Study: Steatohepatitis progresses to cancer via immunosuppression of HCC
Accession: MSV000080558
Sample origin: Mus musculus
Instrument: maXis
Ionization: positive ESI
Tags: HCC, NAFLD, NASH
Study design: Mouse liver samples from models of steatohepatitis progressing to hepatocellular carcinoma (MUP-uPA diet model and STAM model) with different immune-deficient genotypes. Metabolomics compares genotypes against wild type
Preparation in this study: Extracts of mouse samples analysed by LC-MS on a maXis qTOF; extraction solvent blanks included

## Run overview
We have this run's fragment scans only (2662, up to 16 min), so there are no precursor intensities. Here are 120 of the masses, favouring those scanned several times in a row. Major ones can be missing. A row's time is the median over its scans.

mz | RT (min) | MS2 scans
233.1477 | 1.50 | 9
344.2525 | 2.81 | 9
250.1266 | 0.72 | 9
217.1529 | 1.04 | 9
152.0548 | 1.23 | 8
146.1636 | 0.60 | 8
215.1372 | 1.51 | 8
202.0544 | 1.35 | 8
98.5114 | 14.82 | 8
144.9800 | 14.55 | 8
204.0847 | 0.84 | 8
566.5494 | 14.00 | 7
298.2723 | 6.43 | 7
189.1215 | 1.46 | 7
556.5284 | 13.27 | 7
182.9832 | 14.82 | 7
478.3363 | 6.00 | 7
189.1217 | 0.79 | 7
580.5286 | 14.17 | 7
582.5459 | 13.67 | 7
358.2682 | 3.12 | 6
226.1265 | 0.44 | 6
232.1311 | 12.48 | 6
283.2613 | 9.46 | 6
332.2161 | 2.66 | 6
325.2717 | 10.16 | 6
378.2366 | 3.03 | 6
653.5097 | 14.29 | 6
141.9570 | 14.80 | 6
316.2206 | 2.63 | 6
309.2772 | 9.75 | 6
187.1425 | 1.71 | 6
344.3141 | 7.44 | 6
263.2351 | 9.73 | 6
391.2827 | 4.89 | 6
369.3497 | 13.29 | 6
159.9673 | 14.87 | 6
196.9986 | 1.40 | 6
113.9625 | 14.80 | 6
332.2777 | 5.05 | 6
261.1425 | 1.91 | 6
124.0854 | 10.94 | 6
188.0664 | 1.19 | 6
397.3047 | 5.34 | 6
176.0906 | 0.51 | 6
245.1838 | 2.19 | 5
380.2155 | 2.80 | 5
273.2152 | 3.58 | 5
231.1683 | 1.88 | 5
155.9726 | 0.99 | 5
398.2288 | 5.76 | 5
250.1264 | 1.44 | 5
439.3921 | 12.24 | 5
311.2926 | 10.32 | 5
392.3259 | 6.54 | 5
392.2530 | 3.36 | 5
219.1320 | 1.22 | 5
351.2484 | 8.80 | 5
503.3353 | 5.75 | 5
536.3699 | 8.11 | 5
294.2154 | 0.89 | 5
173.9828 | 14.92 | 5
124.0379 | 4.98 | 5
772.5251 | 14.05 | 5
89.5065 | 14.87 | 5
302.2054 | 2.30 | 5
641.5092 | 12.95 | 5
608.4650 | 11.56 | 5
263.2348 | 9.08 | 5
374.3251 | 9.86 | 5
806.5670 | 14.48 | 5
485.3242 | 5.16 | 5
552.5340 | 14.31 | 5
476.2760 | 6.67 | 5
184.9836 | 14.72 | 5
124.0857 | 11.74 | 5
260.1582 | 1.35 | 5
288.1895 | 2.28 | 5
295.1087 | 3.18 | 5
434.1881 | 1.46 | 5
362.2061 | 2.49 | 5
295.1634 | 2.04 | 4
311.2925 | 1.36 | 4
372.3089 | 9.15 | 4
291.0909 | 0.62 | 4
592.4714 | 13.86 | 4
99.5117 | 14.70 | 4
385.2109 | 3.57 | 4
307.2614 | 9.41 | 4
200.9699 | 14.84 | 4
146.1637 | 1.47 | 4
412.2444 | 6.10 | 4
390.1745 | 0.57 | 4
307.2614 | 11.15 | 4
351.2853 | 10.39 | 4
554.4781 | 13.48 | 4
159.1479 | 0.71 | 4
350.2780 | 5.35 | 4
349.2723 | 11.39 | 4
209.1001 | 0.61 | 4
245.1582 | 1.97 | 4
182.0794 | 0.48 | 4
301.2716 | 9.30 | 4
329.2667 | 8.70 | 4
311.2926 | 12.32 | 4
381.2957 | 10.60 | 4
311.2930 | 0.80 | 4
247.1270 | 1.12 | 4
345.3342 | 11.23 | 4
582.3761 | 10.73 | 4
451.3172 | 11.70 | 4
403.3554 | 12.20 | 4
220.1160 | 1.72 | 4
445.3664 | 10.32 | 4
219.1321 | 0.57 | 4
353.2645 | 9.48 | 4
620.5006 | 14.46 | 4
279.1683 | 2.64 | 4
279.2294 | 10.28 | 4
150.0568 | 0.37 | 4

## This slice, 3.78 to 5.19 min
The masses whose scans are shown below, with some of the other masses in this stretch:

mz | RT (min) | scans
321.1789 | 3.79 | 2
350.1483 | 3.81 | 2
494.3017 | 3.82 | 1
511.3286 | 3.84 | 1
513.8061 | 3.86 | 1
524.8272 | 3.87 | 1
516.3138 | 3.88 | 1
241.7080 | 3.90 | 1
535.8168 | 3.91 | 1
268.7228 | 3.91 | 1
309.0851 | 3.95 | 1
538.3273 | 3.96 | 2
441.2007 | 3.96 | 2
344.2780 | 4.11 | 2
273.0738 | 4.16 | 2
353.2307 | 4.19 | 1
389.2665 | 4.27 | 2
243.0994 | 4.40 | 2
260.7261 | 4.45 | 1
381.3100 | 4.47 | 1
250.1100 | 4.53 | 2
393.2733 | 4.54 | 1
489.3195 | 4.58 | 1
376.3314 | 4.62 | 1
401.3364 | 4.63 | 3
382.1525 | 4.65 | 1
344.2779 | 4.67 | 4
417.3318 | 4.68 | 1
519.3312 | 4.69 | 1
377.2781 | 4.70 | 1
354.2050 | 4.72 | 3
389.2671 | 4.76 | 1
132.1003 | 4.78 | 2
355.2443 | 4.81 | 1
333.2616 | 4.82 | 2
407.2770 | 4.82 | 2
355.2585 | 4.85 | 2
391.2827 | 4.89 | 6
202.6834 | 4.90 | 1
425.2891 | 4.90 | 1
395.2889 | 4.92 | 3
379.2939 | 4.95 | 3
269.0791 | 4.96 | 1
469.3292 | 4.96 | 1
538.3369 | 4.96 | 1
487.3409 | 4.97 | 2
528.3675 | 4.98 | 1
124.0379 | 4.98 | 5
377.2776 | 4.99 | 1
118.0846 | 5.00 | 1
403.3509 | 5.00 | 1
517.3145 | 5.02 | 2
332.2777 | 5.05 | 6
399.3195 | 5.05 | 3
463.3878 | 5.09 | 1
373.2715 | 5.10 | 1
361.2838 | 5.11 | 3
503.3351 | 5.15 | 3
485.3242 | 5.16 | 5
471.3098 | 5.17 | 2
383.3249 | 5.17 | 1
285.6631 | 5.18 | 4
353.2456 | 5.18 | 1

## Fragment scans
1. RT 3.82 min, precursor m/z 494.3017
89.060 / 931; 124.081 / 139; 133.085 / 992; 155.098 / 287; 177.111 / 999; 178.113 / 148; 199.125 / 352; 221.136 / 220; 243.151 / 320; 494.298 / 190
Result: Small ions: 89.060 C4H9O2+. Commonly read as 89.060 (polyethylene glycol unit), though other structures fit.

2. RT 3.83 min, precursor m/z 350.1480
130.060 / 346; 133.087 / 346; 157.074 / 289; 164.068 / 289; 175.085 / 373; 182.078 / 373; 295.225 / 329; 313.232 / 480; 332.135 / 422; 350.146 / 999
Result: The ion is C20H20N3O3+. This scan alone may not settle the call.

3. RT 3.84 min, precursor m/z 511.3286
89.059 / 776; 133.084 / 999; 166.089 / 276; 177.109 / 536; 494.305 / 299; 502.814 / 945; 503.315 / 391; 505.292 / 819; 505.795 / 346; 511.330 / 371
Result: Small ions: 89.059 C4H9O2+. Commonly read as 89.059 (polyethylene glycol unit), though other structures fit.

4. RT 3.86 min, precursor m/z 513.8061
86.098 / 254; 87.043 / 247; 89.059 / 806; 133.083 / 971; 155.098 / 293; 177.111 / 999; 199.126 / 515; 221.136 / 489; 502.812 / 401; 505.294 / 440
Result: Small ions: 89.059 C4H9O2+, 87.043 C4H7O2+. Commonly read as 89.059 (polyethylene glycol unit), though other structures fit.

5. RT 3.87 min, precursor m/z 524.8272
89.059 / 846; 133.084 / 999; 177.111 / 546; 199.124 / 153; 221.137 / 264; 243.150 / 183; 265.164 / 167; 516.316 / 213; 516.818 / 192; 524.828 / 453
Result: Small ions: 89.059 C4H9O2+. Commonly read as 89.059 (polyethylene glycol unit), though other structures fit.

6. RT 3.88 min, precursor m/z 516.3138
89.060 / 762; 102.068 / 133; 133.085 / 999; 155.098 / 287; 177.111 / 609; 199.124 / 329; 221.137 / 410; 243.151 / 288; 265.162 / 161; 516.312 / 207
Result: Small ions: 89.060 C4H9O2+. Commonly read as 89.060 (polyethylene glycol unit), though other structures fit.

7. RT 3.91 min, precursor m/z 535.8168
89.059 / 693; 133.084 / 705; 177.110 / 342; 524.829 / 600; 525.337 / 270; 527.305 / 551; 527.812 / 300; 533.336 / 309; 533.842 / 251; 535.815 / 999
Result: Small ions: 89.059 C4H9O2+. Commonly read as 89.059 (polyethylene glycol unit), though other structures fit.

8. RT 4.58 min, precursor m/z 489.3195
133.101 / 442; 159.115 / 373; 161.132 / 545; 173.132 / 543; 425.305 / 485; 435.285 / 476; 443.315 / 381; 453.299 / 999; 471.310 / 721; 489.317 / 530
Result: Precursor ion composition C29H45O6+; no structure assigned.
Peak assignments: m/z 133.101 C10H13+; m/z 159.115 C12H15+; m/z 161.132 C12H17+; m/z 173.132 C13H17+; m/z 425.305 C28H41O3+; m/z 435.285 C29H39O3+; m/z 443.315 C28H43O4+; m/z 453.299 C29H41O4+; m/z 471.310 C29H43O5+; m/z 489.317 C29H45O6+ (precursor)

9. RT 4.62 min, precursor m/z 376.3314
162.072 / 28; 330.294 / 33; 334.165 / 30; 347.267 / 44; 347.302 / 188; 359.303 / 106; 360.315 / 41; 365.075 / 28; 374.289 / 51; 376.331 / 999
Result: Ranked ion formulas (unconfirmed): C23H42N3O+ 0.73. The first would be C23H41N3O as [M+H]+. If C23H42N3O+: assigned ions: 359.303 C23H39N2O+, 347.302 C22H39N2O+. Mass differences fit NH3 to 359.303.

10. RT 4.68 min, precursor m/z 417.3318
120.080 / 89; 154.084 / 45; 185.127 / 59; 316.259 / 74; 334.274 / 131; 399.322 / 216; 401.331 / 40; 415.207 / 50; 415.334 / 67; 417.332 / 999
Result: Ranked ion formulas (unconfirmed): C22H45N2O5+ 0.80. The first would be C22H44N2O5 as [M+H]+. If C22H45N2O5+: fragments: 399.322 C22H43N2O4+, 334.274 C21H36NO2+, 316.259 C21H34NO+, 185.127 C9H17N2O2+, 154.084 C8H12NO2+, 120.080 C8H10N+. Mass differences fit H2O to 399.322.

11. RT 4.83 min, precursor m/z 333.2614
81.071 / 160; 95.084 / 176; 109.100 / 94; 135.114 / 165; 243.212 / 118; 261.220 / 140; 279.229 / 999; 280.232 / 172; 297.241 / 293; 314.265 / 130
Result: C18H37O5+; most likely C18H36O5 as [M+H]+. No structure assigned. Likely class: Fatty Acyls.
Peak assignments: m/z 81.071 C6H9+; m/z 95.084 C7H11+; m/z 109.100 C8H13+; m/z 261.220 C18H29O+; m/z 279.229 C18H31O2+; m/z 297.241 C18H33O3+

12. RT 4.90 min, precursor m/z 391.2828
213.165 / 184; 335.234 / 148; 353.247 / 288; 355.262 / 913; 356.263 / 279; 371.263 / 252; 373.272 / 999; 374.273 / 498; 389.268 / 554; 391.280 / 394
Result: The ion is C24H39O4+.

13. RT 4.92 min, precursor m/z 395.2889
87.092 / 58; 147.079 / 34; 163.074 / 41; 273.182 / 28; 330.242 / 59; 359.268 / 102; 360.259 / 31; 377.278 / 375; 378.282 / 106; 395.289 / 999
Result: C22H39N2O4+; most likely C22H38N2O4 as [M+H]+. No structure assigned. This scan alone may not settle the call.
Peak assignments: m/z 87.092 C4H11N2+; m/z 147.079 C10H11O+; m/z 163.074 C10H11O2+; m/z 330.242 C21H32NO2+; m/z 359.268 C22H35N2O2+; m/z 377.278 C22H37N2O3+; m/z 395.289 C22H39N2O4+ (precursor)

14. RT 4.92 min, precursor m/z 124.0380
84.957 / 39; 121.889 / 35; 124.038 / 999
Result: The ion is C6H6NO2+. This scan alone may not settle the call.

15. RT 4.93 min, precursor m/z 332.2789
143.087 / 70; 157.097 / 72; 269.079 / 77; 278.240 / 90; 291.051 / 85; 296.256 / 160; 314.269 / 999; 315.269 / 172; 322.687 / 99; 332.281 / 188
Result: Tentative composition C18H38NO4+.
Peak assignments: m/z 296.256 C18H34NO2+; m/z 314.269 C18H36NO3+
Chance of each structure for C18H37NO4 [M+H]+: 0.07 1-dodecyl-2-(hydroxymethyl)piperidine-3,4,5-triol, CCCCCCCCCCCCN1CC(O)C(O)C(O)C1CO; 0.03 batzellaside A, CCCCCCCCCCC(O)CC1CC(O)C(O)C(CO)N1; 0.90 none of these

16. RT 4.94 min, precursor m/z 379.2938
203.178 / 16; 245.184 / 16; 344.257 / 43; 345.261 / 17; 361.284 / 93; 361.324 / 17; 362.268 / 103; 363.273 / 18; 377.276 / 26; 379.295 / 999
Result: Tentative composition C22H39N2O3+.
Peak assignments: m/z 203.178 C15H23+; m/z 245.184 C12H25N2O3+; m/z 344.257 C22H34NO2+; m/z 361.284 C22H37N2O2+; m/z 362.268 C22H36NO3+; m/z 379.295 C22H39N2O3+ (precursor)

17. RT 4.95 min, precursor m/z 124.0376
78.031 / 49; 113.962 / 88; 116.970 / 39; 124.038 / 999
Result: The ion is C6H6NO2+. This scan alone may not settle the call.

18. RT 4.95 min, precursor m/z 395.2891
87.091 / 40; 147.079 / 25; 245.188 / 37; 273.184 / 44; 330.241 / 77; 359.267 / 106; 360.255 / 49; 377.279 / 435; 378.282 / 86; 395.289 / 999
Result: C22H39N2O4+; most likely C22H38N2O4 as [M+H]+. No structure assigned. This scan alone may not settle the call.
Peak assignments: m/z 87.091 C4H11N2+; m/z 147.079 C10H11O+; m/z 245.188 C17H25O+; m/z 330.241 C21H32NO2+; m/z 359.267 C22H35N2O2+; m/z 377.279 C22H37N2O3+; m/z 395.289 C22H39N2O4+ (precursor)

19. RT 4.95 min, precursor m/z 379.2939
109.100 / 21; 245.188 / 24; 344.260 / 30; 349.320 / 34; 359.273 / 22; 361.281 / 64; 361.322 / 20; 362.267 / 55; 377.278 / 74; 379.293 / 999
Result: Tentative composition C22H39N2O3+.
Peak assignments: m/z 109.100 C8H13+; m/z 245.188 C17H25O+; m/z 361.281 C22H37N2O2+; m/z 362.267 C22H36NO3+; m/z 379.293 C22H39N2O3+ (precursor)

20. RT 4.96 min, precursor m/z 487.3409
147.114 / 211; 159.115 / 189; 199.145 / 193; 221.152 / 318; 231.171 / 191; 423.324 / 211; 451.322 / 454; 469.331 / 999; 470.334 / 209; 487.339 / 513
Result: The ion is C30H47O5+.
Peak assignments: m/z 147.114 C11H15+; m/z 159.115 C12H15+; m/z 199.145 C15H19+; m/z 221.152 C14H21O2+; m/z 231.171 C16H23O+; m/z 423.324 C29H43O2+; m/z 451.322 C30H43O3+; m/z 469.331 C30H45O4+; m/z 487.339 C30H47O5+ (precursor)

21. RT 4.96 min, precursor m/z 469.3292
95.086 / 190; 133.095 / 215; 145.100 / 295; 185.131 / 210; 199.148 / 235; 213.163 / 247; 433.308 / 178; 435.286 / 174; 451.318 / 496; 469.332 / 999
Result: Tentative composition C30H45O4+.
Peak assignments: m/z 95.086 C7H11+; m/z 145.100 C11H13+; m/z 185.131 C14H17+; m/z 199.148 C15H19+; m/z 213.163 C16H21+; m/z 433.308 C30H41O2+; m/z 435.286 C29H39O3+; m/z 451.318 C30H43O3+; m/z 469.332 C30H45O4+ (precursor)

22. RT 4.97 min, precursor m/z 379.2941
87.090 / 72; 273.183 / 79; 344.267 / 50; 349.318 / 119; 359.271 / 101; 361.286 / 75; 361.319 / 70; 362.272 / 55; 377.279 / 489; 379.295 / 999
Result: Tentative composition C22H39N2O3+. This scan alone may not settle the call.

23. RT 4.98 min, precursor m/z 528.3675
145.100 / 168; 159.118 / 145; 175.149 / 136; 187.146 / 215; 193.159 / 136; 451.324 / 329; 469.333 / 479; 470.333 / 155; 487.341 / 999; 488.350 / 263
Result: Tentative composition C32H50NO5+.
Peak assignments: m/z 145.100 C11H13+; m/z 175.149 C13H19+; m/z 187.146 C14H19+; m/z 193.159 C13H21O+; m/z 487.341 C30H47O5+

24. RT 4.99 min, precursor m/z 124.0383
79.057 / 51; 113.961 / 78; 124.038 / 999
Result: The ion is C6H6NO2+. This scan alone may not settle the call.

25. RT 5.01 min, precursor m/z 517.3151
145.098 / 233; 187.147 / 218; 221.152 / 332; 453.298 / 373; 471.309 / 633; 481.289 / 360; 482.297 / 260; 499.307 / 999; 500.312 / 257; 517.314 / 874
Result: Tentative composition C30H45O7+.
Peak assignments: m/z 187.147 C14H19+; m/z 221.152 C14H21O2+; m/z 453.298 C29H41O4+; m/z 471.309 C29H43O5+; m/z 481.289 C30H41O5+; m/z 499.307 C30H43O6+

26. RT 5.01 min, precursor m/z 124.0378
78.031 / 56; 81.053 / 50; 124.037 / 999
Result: The ion is C6H6NO2+. This scan alone may not settle the call.

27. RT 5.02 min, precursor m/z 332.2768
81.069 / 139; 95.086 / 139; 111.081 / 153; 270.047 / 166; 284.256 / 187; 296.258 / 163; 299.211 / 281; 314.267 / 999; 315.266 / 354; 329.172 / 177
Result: Tentative composition C18H38NO4+. Much of the strong signal is not assigned to this ion.

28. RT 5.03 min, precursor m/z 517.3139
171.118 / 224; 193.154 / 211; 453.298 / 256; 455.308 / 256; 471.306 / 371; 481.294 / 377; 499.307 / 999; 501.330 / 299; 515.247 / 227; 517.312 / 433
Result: Mass differences fit 2 H2O to 481.294, CH2O2 to 471.306, CH2O2 + H2O to 453.298.

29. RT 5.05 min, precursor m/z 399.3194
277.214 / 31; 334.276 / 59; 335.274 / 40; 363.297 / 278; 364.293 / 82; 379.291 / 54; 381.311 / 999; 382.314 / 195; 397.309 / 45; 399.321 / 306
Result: C22H43N2O4+; most likely C22H42N2O4 as [M+H]+. No structure assigned.
Peak assignments: m/z 363.297 C22H39N2O2+; m/z 381.311 C22H41N2O3+; m/z 399.321 C22H43N2O4+ (precursor)

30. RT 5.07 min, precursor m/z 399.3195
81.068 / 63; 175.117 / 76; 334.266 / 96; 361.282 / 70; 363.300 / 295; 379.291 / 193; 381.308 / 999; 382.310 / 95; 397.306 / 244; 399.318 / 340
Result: Tentative composition C27H43O2+. This scan alone may not settle the call.

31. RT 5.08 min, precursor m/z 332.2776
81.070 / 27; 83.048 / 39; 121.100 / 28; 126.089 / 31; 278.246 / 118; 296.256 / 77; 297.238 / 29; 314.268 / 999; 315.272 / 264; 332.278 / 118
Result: Tentative composition C18H38NO4+. This scan alone may not settle the call.
Peak assignments: m/z 278.246 C18H32NO+; m/z 296.256 C18H34NO2+; m/z 314.268 C18H36NO3+; m/z 332.278 C18H38NO4+ (precursor)

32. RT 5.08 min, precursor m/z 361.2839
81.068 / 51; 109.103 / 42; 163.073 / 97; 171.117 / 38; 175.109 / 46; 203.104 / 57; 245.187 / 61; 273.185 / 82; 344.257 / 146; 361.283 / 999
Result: Tentative composition C22H37N2O2+. This spectrum alone may not be enough to confirm it.
Peak assignments: m/z 81.068 C6H9+; m/z 163.073 C10H11O2+; m/z 171.117 C13H15+; m/z 175.109 C12H15O+; m/z 203.104 C13H15O2+; m/z 245.187 C17H25O+; m/z 273.185 C18H25O2+; m/z 344.257 C22H34NO2+; m/z 361.283 C22H37N2O2+ (precursor)

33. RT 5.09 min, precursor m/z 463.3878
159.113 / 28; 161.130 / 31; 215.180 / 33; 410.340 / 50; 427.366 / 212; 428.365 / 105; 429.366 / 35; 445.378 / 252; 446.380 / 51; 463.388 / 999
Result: C28H51N2O3+; most likely C28H50N2O3 as [M+H]+. No structure assigned. Likely class: Steroids and steroid derivatives.
Peak assignments: m/z 161.130 C12H17+; m/z 410.340 C28H44NO+; m/z 427.366 C28H47N2O+; m/z 445.378 C28H49N2O2+; m/z 463.388 C28H51N2O3+ (precursor)

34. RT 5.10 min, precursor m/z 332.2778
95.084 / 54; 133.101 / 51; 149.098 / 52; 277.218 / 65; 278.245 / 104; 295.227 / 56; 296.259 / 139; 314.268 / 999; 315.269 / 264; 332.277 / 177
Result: C18H38NO4+; most likely C18H37NO4 as [M+H]+. No structure assigned.
Peak assignments: m/z 95.084 C7H11+; m/z 133.101 C10H13+; m/z 278.245 C18H32NO+; m/z 314.268 C18H36NO3+; m/z 332.277 C18H38NO4+ (precursor)

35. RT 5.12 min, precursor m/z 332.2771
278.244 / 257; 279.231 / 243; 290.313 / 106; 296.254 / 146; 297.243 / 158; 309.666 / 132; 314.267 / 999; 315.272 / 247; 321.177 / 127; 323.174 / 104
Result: Tentative composition C18H38NO4+.
Peak assignments: m/z 278.244 C18H32NO+; m/z 279.231 C18H31O2+; m/z 296.254 C18H34NO2+; m/z 297.243 C18H33O3+; m/z 314.267 C18H36NO3+

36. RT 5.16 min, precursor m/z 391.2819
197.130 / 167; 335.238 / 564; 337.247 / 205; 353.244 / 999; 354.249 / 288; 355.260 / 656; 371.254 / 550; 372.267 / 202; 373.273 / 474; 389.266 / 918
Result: The ion is C24H39O4+.

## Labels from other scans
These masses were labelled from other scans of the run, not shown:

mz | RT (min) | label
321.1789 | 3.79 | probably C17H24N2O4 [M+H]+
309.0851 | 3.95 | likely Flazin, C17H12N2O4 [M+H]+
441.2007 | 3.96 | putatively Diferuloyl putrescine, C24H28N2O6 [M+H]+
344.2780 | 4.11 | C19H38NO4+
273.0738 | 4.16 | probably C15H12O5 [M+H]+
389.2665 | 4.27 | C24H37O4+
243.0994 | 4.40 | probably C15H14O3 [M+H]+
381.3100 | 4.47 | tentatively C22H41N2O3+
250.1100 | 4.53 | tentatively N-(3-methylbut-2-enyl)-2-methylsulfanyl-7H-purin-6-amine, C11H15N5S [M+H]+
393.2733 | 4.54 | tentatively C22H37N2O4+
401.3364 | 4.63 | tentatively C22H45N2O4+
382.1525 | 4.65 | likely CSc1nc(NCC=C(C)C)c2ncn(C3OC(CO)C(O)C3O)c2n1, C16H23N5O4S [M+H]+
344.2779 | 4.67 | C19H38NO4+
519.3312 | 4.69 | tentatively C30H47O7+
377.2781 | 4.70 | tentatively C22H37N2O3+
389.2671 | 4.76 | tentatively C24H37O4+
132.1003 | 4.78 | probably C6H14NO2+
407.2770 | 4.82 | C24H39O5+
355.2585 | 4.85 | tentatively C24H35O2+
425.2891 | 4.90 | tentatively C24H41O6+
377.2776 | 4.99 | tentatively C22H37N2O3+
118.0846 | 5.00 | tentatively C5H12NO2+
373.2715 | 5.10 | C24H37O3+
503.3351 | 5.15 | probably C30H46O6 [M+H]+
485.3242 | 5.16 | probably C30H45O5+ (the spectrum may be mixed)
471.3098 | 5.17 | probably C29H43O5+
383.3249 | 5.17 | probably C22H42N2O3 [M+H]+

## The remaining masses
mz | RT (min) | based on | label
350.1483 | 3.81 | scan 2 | probably C20H20N3O3+
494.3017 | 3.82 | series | probably a PEG-type polymer or detergent, one of a series with steps of C2H4O
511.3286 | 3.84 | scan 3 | unlabelled
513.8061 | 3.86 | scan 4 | unlabelled
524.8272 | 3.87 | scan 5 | unlabelled
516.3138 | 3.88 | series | probably a PEG-type polymer or detergent, one of a series with steps of C2H4O
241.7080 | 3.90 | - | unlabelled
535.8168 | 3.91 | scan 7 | unlabelled
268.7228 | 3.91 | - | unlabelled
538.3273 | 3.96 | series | probably a PEG-type polymer or detergent, one of a series with steps of C2H4O
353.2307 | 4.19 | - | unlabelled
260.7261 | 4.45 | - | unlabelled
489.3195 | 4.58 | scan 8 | C29H45O6+
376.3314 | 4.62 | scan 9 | unlabelled
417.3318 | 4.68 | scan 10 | unlabelled
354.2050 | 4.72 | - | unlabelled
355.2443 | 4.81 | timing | probably [M+Na]+ of the molecule that gives 333.2616 (C18H36O5)
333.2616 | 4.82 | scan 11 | probably C18H36O5 [M+H]+
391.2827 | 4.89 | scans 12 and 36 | probably C24H39O4+
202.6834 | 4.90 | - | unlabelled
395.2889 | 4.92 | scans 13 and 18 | probably C22H38N2O4 [M+H]+
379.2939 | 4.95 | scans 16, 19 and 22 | tentatively C22H39N2O3+
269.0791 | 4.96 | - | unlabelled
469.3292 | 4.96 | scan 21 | tentatively C30H45O4+
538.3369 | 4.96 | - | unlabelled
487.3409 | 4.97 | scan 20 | C30H47O5+
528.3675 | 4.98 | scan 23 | tentatively C32H50NO5+
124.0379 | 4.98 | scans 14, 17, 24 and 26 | probably C6H6NO2+
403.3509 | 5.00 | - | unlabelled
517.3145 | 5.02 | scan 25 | tentatively C30H45O7+
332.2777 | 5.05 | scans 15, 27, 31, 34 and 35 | probably C18H37NO4 [M+H]+
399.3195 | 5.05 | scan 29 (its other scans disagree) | probably C22H42N2O4 [M+H]+
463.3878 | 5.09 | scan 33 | probably C28H50N2O3 [M+H]+
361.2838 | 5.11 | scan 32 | tentatively C22H37N2O2+
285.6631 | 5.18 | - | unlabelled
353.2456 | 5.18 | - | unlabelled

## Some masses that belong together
- At 4.82 min, 2 masses probably come from one molecule, C18H36O5: 333.2616 [M+H]+ and 355.2443 [M+Na]+.